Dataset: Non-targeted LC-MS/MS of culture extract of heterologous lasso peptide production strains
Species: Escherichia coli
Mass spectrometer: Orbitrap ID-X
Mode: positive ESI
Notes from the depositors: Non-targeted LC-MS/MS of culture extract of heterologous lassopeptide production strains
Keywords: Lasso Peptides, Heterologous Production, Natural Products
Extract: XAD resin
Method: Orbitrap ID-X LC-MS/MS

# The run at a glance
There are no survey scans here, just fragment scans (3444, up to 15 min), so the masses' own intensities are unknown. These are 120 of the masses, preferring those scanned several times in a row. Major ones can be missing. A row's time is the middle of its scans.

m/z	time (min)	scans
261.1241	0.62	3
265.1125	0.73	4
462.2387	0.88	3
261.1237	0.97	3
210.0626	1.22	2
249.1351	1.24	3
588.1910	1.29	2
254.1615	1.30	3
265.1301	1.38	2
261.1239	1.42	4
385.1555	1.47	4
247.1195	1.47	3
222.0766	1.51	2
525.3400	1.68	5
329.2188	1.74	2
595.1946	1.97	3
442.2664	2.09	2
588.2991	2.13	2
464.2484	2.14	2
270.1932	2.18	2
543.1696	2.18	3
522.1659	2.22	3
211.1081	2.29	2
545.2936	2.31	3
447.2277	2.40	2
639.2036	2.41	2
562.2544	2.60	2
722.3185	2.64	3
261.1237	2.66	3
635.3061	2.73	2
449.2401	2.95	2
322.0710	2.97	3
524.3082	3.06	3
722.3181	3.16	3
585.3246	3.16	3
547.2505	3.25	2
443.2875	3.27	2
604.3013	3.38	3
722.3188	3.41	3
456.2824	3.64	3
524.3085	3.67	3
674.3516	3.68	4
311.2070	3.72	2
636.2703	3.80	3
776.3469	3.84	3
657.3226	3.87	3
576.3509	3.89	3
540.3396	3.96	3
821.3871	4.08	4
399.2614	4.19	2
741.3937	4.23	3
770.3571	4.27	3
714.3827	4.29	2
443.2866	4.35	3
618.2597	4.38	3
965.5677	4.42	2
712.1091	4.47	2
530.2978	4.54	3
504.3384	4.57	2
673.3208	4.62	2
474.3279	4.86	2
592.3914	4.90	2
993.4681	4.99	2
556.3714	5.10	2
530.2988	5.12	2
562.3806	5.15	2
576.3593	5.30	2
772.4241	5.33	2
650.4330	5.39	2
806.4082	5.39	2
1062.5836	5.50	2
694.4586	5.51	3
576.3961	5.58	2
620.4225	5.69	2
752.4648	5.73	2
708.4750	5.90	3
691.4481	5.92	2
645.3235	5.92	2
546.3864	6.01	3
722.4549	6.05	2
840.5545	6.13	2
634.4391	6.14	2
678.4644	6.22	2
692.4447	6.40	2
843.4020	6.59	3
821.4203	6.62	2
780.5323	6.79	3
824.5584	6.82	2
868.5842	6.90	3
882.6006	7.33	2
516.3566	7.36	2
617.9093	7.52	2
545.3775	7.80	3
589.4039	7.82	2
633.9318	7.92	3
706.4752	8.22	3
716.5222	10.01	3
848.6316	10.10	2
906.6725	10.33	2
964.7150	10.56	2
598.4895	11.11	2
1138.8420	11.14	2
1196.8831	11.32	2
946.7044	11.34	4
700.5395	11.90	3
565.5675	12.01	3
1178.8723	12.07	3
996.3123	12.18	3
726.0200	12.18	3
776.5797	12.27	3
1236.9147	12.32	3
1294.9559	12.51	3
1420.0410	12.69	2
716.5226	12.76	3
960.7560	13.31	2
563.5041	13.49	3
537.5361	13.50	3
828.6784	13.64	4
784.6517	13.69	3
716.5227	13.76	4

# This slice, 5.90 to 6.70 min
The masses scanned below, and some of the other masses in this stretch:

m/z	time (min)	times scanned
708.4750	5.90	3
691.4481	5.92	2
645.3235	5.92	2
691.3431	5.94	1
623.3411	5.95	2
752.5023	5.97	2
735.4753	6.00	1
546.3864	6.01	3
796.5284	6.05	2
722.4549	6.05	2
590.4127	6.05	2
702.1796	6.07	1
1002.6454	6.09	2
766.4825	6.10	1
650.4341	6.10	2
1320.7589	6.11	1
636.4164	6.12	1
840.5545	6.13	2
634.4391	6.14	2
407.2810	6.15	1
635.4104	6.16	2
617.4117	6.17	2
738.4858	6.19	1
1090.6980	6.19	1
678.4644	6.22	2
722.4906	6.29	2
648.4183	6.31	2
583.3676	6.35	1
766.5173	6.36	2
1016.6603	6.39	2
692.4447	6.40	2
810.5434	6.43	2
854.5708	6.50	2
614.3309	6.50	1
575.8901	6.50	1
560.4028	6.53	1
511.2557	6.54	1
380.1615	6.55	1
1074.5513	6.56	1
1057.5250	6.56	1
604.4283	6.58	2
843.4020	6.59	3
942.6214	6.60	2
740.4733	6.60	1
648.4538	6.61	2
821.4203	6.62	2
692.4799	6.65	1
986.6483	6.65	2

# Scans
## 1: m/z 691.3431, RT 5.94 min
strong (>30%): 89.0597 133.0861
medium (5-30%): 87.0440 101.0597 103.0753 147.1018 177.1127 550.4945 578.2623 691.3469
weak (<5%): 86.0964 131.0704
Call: Small ions: 147.1018 C7H15O3+, 103.0753 C5H11O2+, 101.0597 C5H9O2+, 89.0597 C4H9O2+, 87.0440 C4H7O2+.

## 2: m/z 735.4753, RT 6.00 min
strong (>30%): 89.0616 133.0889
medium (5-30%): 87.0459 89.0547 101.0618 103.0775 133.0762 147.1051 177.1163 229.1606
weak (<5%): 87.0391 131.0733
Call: Tentative composition C34H71O16+. Another ion of the same compound would help confirm this. Some main peaks are unassigned, so the spectrum may be mixed.

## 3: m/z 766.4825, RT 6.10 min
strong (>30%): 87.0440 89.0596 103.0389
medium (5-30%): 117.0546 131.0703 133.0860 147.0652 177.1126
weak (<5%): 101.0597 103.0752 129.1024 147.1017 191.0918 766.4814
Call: Tentatively CC(C)(C)OC(=O)COCCOCCOCCOCCOCCOCCOCCOCCOCCOCCOCCOCCOCCOCCO (C34H68O17, [M+NH4]+). Class: Carboxylic acids and derivatives.
Candidates for C34H68O17 [M+NH4]+, with the chance of each: 0.52 CC(C)(C)OC(=O)COCCOCCOCCOCCOCCOCCOCCOCCOCCOCCOCCOCCOCCOCCO | 0.48 something else
Annotated peaks: 87.0440 C4H7O2+ | 89.0596 C4H9O2+ | 101.0597 C5H9O2+ | 103.0389 C4H7O3+ | 117.0546 C5H9O3+ | 131.0703 C6H11O3+ | 147.0652 C6H11O4+ | 177.1126 C8H17O4+ | 766.4814 C34H72NO17+ (precursor)

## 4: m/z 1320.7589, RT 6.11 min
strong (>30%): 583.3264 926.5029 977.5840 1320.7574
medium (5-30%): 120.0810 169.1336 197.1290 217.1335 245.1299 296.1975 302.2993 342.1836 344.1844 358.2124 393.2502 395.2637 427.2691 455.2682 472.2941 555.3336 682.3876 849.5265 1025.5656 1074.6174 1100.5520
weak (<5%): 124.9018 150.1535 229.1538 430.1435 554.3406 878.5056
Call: Small ions: 169.1336 C9H17N2O+, 120.0810 C8H10N+.

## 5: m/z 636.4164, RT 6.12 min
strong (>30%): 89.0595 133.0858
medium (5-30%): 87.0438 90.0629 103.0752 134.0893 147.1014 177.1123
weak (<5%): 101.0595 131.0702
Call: Ion C28H62NO14+, likely [M+NH4]+ of C28H58O14; structure open. Class: Organooxygen compounds. A better scan would help confirm this.
Candidates for C28H58O14 [M+NH4]+, with the chance of each: 0.16 CCOCCOCCOCCOCCOCCOCCOCCOCCOCCOCCOCCOCCOCCO | 0.11 OCCOCCOCCOCCOCCOCCOCCCCOCCOCCOCCOCCOCCOCCO (in silico) | 0.73 something else
Annotated peaks: 87.0438 C4H7O2+ | 89.0595 C4H9O2+ | 101.0595 C5H9O2+ | 103.0752 C5H11O2+ | 147.1014 C7H15O3+ | 177.1123 C8H17O4+

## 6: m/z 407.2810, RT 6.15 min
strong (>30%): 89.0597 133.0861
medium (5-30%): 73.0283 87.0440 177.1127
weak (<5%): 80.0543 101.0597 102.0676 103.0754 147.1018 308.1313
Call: Candidate ion formulas, none certain: C24H39O5+, score 0.52. Under C24H39O5+: fragment formulas: 101.0597 C5H9O2+, 87.0440 C4H7O2+, 73.0283 C3H5O2+.

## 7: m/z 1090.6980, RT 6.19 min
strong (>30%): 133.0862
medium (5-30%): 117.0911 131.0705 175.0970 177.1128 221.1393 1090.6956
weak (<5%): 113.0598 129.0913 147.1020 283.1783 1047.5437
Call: Small ions: 131.0705 C6H11O3+, 117.0911 C6H13O2+.

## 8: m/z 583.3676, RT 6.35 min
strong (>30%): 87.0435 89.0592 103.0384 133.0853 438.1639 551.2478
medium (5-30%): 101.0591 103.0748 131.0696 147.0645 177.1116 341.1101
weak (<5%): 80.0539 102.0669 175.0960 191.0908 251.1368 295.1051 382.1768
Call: Small ions: 103.0384 C4H7O3+, 89.0592 C4H9O2+, 87.0435 C4H7O2+.

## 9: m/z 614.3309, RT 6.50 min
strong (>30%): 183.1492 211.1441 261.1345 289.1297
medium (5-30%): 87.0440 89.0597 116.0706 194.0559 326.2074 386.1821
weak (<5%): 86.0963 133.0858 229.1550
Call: Tentative composition C30H44N7O7+.
Annotated peaks: 86.0963 C5H12N+ | 87.0440 C4H7O2+ | 116.0706 C5H10NO2+ | 183.1492 C10H19N2O+ | 194.0559 C8H8N3O3+ | 211.1441 C11H19N2O2+ | 229.1550 C11H21N2O3+ | 289.1297 C14H17N4O3+ | 386.1821 C19H24N5O4+

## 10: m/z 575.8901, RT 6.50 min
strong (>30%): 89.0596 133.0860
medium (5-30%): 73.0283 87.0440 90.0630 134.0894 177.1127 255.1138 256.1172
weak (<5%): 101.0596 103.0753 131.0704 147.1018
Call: Small ions: 89.0596 C4H9O2+, 87.0440 C4H7O2+, 73.0283 C3H5O2+.

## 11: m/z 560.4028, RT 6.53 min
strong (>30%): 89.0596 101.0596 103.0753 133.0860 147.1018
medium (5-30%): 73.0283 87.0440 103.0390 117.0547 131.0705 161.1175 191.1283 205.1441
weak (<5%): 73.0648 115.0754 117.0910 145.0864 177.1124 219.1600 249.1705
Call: Ion C26H58NO11+, likely [M+NH4]+ of C26H54O11; structure open. Class: Organooxygen compounds.
Annotated peaks: 73.0283 C3H5O2+ | 73.0648 C4H9O+ | 87.0440 C4H7O2+ | 89.0596 C4H9O2+ | 101.0596 C5H9O2+ | 103.0390 C4H7O3+ | 103.0753 C5H11O2+ | 117.0547 C5H9O3+ | 117.0910 C6H13O2+ | 131.0705 C6H11O3+ | 147.1018 C7H15O3+ | 161.1175 C8H17O3+ | 177.1124 C8H17O4+ | 191.1283 C9H19O4+ | 205.1441 C10H21O4+

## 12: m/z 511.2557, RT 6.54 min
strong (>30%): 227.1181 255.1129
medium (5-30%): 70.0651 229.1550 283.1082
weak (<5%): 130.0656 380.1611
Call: Ion C27H35N4O6+, likely [M+H]+ of C27H34N4O6; structure open.
Annotated peaks: 70.0651 C4H8N+ | 227.1181 C14H15N2O+ | 229.1550 C11H21N2O3+ | 255.1129 C15H15N2O2+ | 283.1082 C16H15N2O3+ | 380.1611 C21H22N3O4+

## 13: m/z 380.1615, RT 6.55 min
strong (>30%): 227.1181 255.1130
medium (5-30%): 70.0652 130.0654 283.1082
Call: Ion C21H22N3O4+, likely [M+H]+ of C21H21N3O4; structure open.
Annotated peaks: 70.0652 C4H8N+ | 130.0654 C9H8N+ | 227.1181 C14H15N2O+ | 255.1130 C15H15N2O2+ | 283.1082 C16H15N2O3+ (loss of C5H7NO)

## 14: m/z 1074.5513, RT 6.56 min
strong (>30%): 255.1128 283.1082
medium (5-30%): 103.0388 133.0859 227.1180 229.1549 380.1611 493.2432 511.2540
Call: Small ions: 103.0388 C4H7O3+.

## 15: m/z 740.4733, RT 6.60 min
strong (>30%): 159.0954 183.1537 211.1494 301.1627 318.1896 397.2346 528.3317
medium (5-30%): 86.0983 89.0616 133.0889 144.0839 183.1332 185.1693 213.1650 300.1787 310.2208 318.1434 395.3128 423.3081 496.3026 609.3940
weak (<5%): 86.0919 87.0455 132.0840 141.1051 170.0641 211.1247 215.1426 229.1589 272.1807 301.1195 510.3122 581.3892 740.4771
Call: Ion C39H62N7O7+, likely [M+H]+ of C39H61N7O7; structure open. Class: Polypeptides. A better scan would help confirm this.
Annotated peaks: 300.1787 C11H22N7O3+ | 301.1627 C11H21N6O4+ | 310.2208 C10H28N7O4+ | 740.4771 C39H62N7O7+ (precursor)

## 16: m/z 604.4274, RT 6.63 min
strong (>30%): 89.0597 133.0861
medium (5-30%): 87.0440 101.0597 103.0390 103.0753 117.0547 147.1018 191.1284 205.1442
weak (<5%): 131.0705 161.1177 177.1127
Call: Ion C28H62NO12+, likely [M+NH4]+ of C28H58O12; structure open. Class: Organooxygen compounds.
Annotated peaks: 87.0440 C4H7O2+ | 89.0597 C4H9O2+ | 101.0597 C5H9O2+ | 103.0390 C4H7O3+ | 103.0753 C5H11O2+ | 117.0547 C5H9O3+ | 147.1018 C7H15O3+ | 161.1177 C8H17O3+ | 177.1127 C8H17O4+ | 191.1284 C9H19O4+ | 205.1442 C10H21O4+

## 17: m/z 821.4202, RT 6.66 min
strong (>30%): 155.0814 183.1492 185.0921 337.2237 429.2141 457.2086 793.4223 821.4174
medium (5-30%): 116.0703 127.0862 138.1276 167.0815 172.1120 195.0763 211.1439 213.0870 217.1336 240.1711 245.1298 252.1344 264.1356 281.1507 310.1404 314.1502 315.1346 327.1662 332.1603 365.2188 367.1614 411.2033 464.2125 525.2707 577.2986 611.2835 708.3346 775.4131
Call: Ion C41H57N8O10+, likely [M+H]+ of C41H56N8O10; structure open.
Annotated peaks: 116.0703 C5H10NO2+ | 127.0862 C6H11N2O+ | 138.1276 C9H16N+ | 155.0814 C7H11N2O2+ | 167.0815 C8H11N2O2+ | 172.1120 C12H14N+ | 183.1492 C10H19N2O+ | 185.0921 C8H13N2O3+ | 195.0763 C9H11N2O3+ | 211.1439 C11H19N2O2+ | 213.0870 C9H13N2O4+ | 217.1336 C13H17N2O+ | 240.1711 C12H22N3O2+ | 252.1344 C12H18N3O3+ | 314.1502 C17H20N3O3+ | 708.3346 C35H46N7O9+ | 775.4131 C40H55N8O8+ (loss of CH2O2) | 793.4223 C40H57N8O9+ (loss of CO) | 821.4174 C41H57N8O10+ (precursor)

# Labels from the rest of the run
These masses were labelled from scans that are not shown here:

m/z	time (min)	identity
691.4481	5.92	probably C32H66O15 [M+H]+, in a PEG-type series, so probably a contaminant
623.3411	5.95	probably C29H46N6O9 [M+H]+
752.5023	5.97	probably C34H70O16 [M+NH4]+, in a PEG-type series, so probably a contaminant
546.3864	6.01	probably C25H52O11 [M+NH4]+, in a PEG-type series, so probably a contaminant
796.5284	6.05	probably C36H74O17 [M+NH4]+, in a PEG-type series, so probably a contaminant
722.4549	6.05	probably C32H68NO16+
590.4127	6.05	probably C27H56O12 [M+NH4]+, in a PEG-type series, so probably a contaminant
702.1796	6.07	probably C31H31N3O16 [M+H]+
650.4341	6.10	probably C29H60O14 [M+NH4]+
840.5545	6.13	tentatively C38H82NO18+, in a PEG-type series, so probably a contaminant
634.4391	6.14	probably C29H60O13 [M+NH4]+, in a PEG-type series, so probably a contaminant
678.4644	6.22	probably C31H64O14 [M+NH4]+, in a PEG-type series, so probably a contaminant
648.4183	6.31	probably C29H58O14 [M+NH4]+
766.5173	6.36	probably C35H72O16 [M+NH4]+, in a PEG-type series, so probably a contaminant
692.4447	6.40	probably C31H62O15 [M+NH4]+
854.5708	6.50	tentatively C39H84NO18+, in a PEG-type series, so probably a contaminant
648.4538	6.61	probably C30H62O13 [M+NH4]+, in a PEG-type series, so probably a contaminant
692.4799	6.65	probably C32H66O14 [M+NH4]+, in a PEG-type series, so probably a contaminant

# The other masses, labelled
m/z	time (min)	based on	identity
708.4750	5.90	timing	probably [M+NH4]+ of the molecule that gives 691.4481 (C32H66O15), in a PEG-type series, so probably a contaminant
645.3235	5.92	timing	probably [M+Na]+ of the molecule that gives 623.3411 (C29H46N6O9)
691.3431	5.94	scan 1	unlabelled
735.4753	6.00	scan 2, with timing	probably [M+H]+ of the molecule that gives 752.5023 (C34H70O16), in a PEG-type series, so probably a contaminant
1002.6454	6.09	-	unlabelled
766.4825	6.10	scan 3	tentatively CC(C)(C)OC(=O)COCCOCCOCCOCCOCCOCCOCCOCCOCCOCCOCCOCCOCCOCCO, C34H68O17 [M+NH4]+, usually a lab contaminant
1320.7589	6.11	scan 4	unlabelled
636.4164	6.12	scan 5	probably C28H58O14 [M+NH4]+
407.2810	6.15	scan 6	unlabelled
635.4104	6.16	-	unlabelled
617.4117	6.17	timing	probably [M+H]+ of the molecule that gives 634.4391 (C29H60O13), in a PEG-type series, so probably a contaminant
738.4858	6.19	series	probably an ethoxylated polymer, in a series with steps of C2H4O
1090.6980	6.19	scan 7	unlabelled
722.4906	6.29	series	probably an ethoxylated polymer, in a series with steps of C2H4O
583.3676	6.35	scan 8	unlabelled
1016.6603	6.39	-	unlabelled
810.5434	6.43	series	probably an ethoxylated polymer, in a series with steps of C2H4O
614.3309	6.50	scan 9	tentatively C30H44N7O7+
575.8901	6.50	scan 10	unlabelled
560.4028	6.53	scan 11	probably C26H54O11 [M+NH4]+, in a PEG-type series, so probably a contaminant
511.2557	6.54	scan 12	probably C27H34N4O6 [M+H]+
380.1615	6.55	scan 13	probably C21H21N3O4 [M+H]+
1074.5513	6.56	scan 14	unlabelled
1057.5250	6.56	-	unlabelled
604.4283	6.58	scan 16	probably C28H58O12 [M+NH4]+, in a PEG-type series, so probably a contaminant
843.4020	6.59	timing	probably [M+Na]+ of the molecule that gives 821.4203 (C41H56N8O10)
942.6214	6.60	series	probably an ethoxylated polymer, in a series with steps of C2H4O
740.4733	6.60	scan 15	probably C39H61N7O7 [M+H]+
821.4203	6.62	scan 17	probably C41H56N8O10 [M+H]+
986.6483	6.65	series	probably an ethoxylated polymer, in a series with steps of C2H4O

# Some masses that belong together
- At 5.92 min, 2 masses probably come from one molecule, C32H66O15, in a PEG-type series, so probably a contaminant: 691.4481 [M+H]+ and 708.4750 [M+NH4]+.
- At 5.95 min, 2 masses probably come from one molecule, C29H46N6O9: 623.3411 [M+H]+ and 645.3235 [M+Na]+.
- At 5.97 min, 2 masses probably come from one molecule, C34H70O16, in a PEG-type series, so probably a contaminant: 752.5023 [M+NH4]+ and 735.4753 [M+H]+.
- At 6.14 min, 2 masses probably come from one molecule, C29H60O13, in a PEG-type series, so probably a contaminant: 634.4391 [M+NH4]+ and 617.4117 [M+H]+.
- At 6.62 min, 2 masses probably come from one molecule, C41H56N8O10: 821.4203 [M+H]+ and 843.4020 [M+Na]+.